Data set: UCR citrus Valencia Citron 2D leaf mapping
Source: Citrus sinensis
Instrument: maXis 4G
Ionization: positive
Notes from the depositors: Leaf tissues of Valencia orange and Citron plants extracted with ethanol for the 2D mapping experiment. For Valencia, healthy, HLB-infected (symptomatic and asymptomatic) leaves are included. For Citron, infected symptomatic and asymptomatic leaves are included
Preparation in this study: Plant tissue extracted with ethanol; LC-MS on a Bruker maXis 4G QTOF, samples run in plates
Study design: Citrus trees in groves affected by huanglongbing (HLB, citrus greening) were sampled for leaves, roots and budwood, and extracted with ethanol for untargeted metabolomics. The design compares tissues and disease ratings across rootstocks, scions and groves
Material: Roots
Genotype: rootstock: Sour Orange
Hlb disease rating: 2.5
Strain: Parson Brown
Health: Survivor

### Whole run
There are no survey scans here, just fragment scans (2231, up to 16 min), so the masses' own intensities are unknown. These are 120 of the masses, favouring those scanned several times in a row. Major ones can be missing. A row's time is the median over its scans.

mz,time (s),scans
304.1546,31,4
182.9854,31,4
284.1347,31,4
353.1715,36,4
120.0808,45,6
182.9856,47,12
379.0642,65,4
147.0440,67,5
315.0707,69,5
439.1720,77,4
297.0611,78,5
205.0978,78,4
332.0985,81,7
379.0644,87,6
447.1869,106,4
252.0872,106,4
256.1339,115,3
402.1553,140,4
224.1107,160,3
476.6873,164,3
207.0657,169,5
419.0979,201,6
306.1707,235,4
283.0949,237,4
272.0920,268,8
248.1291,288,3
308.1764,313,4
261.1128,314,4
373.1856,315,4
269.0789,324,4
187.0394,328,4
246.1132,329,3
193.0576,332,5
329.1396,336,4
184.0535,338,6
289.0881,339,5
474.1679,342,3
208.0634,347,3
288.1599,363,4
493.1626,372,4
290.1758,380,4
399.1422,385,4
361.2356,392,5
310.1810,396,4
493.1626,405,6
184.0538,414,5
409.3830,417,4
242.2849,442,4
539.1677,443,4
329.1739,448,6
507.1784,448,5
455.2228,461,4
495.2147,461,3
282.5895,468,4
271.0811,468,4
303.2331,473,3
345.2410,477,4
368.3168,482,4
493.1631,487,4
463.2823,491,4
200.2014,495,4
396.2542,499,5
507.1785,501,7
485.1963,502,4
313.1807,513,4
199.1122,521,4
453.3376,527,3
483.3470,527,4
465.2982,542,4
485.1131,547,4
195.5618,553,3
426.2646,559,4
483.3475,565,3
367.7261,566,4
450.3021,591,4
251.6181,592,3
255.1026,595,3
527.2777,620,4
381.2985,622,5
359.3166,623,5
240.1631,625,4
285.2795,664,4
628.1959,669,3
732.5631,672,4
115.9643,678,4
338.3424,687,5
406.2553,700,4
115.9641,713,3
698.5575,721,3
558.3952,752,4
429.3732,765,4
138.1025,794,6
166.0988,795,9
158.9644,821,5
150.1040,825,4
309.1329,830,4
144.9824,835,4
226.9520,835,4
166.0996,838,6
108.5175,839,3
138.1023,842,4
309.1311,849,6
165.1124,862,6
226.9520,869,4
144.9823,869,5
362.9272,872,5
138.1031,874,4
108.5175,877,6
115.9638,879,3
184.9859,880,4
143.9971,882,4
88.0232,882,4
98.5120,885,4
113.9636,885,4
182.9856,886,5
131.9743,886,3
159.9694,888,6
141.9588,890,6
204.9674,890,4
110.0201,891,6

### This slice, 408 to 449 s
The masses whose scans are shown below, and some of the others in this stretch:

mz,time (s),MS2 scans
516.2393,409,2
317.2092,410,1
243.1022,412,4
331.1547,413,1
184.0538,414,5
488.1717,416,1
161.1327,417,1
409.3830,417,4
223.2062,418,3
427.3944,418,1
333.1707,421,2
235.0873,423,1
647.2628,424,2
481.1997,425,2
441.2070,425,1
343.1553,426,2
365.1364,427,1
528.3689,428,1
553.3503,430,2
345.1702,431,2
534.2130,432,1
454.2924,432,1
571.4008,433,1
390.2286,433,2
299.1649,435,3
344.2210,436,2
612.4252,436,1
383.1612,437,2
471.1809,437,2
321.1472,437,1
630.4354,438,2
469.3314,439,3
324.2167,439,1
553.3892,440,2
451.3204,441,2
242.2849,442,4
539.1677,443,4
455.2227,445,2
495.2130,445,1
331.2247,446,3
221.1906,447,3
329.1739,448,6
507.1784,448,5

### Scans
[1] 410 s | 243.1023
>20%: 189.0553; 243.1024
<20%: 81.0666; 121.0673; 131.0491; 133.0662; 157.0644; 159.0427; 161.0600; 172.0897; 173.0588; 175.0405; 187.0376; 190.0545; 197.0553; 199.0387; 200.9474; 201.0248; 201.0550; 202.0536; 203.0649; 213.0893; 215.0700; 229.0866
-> Assigned ions: 201.0550 C12H9O3+, 189.0553 C11H9O3+, 175.0405 C10H7O3+, 131.0491 C9H7O+. The ion is C15H15O3+. Class: Coumarins and derivatives.

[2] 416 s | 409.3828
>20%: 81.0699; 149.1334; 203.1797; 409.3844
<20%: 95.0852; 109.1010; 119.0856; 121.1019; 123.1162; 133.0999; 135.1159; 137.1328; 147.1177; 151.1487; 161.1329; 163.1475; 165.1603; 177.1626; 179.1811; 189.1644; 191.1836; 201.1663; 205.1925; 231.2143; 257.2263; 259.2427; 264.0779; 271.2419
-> Assigned product ions: 203.1797 C15H23+, 163.1475 C12H19+, 149.1334 C11H17+, 135.1159 C10H15+, 123.1162 C9H15+, 81.0699 C6H9+. The ion is C30H49+.

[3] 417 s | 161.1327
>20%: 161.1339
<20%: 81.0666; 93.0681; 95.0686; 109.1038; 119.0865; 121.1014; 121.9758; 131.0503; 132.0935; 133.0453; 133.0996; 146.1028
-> Neutral losses: C3H6 to 119.0865. The ion is C12H17+. This scan alone may not settle the call.

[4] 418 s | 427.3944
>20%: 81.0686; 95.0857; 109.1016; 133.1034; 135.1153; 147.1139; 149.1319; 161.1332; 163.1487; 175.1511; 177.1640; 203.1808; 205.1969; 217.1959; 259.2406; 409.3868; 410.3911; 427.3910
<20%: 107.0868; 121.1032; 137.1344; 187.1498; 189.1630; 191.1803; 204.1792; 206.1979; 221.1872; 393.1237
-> Peaks explained: 409.3868 C30H49+, 205.1969 C15H25+, 203.1808 C15H23+. C30H51O+; most likely C30H50O as [M+H]+. No structure assigned.

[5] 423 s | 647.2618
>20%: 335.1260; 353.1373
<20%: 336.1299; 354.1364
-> The ion is C38H40NaO8+. Class: Coumarins and derivatives.

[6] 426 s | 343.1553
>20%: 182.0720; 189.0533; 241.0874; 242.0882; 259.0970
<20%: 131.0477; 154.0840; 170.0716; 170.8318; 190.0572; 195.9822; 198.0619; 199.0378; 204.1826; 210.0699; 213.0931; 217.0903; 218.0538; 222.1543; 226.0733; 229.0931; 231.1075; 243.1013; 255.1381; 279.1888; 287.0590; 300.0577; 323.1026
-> C20H23O5+; most likely C20H22O5 as [M+H]+. No structure assigned. This scan alone may not settle the call.

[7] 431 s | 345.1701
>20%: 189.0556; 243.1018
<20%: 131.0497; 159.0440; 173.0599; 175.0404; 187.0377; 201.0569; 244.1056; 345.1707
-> Peaks explained: 243.1018 C15H15O3+, 201.0569 C12H9O3+, 189.0556 C11H9O3+, 175.0404 C10H7O3+, 173.0599 C11H9O2+, 131.0497 C9H7O+. The ion is C20H25O5+. Class: Coumarins and derivatives.

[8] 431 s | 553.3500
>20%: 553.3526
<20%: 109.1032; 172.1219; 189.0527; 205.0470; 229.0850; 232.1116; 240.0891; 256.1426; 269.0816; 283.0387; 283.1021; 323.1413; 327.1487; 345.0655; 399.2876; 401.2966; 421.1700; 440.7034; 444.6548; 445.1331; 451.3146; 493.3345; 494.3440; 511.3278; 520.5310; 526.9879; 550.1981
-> Tentative composition C32H50NaO6+. This scan alone may not settle the call.

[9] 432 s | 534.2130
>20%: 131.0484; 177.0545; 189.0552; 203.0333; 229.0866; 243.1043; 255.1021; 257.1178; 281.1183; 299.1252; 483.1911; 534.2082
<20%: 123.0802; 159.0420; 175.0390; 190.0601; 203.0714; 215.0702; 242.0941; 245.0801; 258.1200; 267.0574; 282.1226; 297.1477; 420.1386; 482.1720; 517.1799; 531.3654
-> Tentative composition C30H32NO8+. Another ion of the same compound would help confirm this.

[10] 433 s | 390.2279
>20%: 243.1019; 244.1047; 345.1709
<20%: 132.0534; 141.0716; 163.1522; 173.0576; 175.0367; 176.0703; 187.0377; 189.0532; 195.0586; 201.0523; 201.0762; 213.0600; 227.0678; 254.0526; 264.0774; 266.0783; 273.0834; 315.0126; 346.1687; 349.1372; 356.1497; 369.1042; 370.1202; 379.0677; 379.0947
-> Neutral losses: C2H7N to 345.1709. Tentative composition C22H32NO5+. This scan alone may not settle the call.

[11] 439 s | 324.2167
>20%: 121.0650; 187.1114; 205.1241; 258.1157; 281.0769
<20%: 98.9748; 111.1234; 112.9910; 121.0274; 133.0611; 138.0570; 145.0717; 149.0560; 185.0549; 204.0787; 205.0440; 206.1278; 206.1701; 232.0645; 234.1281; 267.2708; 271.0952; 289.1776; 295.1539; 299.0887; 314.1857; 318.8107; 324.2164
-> Assigned product ions: 205.1241 C13H17O2+, 121.0650 C8H9O+, 121.0274 C7H5O2+. The ion is C18H30NO4+.

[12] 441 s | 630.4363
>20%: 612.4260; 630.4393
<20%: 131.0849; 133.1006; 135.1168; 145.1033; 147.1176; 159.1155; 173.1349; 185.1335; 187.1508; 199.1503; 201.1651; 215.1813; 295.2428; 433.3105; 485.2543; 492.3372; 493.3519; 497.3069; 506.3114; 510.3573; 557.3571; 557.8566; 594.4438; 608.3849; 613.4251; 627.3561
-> Neutral losses: H2O to 612.4260. Fragment formulas: 612.4260 C37H58NO6+, 185.1335 C14H17+, 133.1006 C10H13+. Tentative composition C37H60NO7+.
Candidates for C37H59NO7 [M+H]+, with the chance of each:
- CC(=O)OCC1(C)C(OC(C)=O)CCC2(C)C1CCC1(C)C2CC=C2C3C(C(=O)NC(C)CO)(CCC(C)C3(C)O)CCC21C 0.38
- CC(=O)OCC1(C)C(OC(C)=O)CCC2(C)C1CCC1(C)C2CC=C2C3C(C(=O)NCCCO)(CCC(C)C3(C)O)CCC21C 0.12
- other 0.50

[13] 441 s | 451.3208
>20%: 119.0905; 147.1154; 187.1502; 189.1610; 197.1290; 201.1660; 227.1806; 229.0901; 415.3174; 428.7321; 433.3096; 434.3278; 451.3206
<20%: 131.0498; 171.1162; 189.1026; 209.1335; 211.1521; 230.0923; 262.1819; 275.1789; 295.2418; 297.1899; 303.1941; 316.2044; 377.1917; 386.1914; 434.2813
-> Neutral losses: H2O to 433.3096. Fragment formulas: 433.3096 C30H41O2+, 227.1806 C17H23+, 201.1660 C15H21+. Tentative composition C30H43O3+.

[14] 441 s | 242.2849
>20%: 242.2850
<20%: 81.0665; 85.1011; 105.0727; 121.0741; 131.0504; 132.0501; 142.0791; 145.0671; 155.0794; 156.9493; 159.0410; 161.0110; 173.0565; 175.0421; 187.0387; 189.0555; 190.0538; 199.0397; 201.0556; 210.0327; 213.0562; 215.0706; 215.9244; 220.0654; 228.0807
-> Tentative composition C16H36N+. This scan alone may not settle the call.

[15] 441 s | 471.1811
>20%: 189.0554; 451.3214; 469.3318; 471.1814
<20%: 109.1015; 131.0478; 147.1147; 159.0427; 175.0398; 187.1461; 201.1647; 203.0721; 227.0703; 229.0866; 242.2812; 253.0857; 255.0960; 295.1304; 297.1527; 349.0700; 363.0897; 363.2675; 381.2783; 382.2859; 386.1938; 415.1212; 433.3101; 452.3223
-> Neutral losses: C4H8 to 415.1212. Fragments: 415.1212 C25H19O6+, 253.0857 C16H13O3+, 229.0866 C14H13O3+, 227.0703 C14H11O3+, 189.0554 C11H9O3+, 175.0398 C10H7O3+. C29H27O6+; most likely C29H26O6 as [M+H]+. No structure assigned.

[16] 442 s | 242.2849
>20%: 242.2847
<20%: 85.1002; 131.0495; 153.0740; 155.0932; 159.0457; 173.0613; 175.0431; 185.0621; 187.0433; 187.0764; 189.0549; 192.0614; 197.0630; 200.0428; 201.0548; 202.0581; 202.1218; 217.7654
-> The ion is C16H36N+. This scan alone may not settle the call.

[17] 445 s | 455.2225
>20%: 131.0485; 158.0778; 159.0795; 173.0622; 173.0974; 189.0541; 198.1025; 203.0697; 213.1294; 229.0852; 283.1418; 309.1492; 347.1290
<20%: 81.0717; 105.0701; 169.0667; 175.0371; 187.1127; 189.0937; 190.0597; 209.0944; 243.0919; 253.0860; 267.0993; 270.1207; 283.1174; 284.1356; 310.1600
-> Low-mass fragments fit 105.0701 C8H9+.

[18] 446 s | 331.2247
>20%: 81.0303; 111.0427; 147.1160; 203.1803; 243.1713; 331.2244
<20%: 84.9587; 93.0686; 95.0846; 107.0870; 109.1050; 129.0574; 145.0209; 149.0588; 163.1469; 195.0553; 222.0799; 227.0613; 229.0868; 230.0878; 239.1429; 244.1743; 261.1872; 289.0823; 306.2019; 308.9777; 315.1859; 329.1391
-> Fragment formulas: 243.1713 C15H24NaO+, 111.0427 C4H8NaO2+, 81.0303 C3H6NaO+. Tentative composition C19H32NaO3+. Class: Prenol lipids.
Candidates for C19H32O3 [M+Na]+, with the chance of each:
- CC1=CC2C(CC1OC(=O)C(C)C)C(C)CCC2C(C)(C)O 0.22
- other 0.78

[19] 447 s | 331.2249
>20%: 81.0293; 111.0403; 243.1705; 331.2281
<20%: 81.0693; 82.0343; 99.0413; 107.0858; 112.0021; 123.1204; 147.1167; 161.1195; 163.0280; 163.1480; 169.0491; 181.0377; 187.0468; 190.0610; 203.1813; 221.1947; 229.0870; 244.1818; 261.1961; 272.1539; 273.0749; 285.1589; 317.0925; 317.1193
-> Tentative composition C19H32NaO3+. Class: Prenol lipids. This scan alone may not settle the call.
Candidates for C19H32O3 [M+Na]+, with the chance of each:
- CC1=CC2C(CC1OC(=O)C(C)C)C(C)CCC2C(C)(C)O 0.14
- other 0.86

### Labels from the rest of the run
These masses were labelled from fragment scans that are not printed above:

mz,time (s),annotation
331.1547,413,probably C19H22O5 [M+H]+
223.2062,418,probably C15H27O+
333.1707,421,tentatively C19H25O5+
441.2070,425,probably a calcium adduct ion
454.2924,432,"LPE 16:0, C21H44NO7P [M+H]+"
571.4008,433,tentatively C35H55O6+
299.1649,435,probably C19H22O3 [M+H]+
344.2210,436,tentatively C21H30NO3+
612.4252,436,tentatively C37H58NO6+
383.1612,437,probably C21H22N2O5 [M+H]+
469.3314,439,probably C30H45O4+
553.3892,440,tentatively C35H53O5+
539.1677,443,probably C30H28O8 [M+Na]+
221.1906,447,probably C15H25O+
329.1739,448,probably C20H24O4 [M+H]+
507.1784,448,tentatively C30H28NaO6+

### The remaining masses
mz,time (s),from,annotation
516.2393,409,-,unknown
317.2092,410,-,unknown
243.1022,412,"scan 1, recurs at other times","C15H15O3+ (perhaps background, or a peak's tail)"
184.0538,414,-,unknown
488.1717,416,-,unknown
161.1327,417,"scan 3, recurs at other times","probably C12H17+ (perhaps background, or a peak's tail)"
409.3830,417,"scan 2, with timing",probably [M+H-H2O]+ of the molecule that gives 427.3944 (C30H50O)
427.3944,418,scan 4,probably C30H50O [M+H]+
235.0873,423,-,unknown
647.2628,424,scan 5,C38H40NaO8+
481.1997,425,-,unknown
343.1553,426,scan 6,probably C20H22O5 [M+H]+
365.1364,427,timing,probably [M+Na]+ of the molecule that gives 343.1553 (C20H22O5)
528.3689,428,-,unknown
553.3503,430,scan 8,tentatively C32H50NaO6+
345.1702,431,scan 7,C20H25O5+
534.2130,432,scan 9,tentatively C30H32NO8+
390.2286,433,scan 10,tentatively C22H32NO5+
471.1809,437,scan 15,probably C29H26O6 [M+H]+
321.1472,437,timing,probably [M+Na]+ of the molecule that gives 299.1649 (C19H22O3)
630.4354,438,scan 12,tentatively C37H60NO7+
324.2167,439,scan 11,C18H30NO4+
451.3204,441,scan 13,tentatively C30H43O3+
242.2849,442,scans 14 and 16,tentatively C16H36N+
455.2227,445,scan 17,unknown
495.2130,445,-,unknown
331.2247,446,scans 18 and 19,tentatively C19H32NaO3+

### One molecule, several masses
- At 418 s, 2 masses probably come from one molecule, C30H50O: 427.3944 [M+H]+ and 409.3830 [M+H-H2O]+.
- At 426 s, 2 masses probably come from one molecule, C20H22O5: 343.1553 [M+H]+ and 365.1364 [M+Na]+.
- At 435 s, 2 masses probably come from one molecule, C19H22O3: 299.1649 [M+H]+ and 321.1472 [M+Na]+.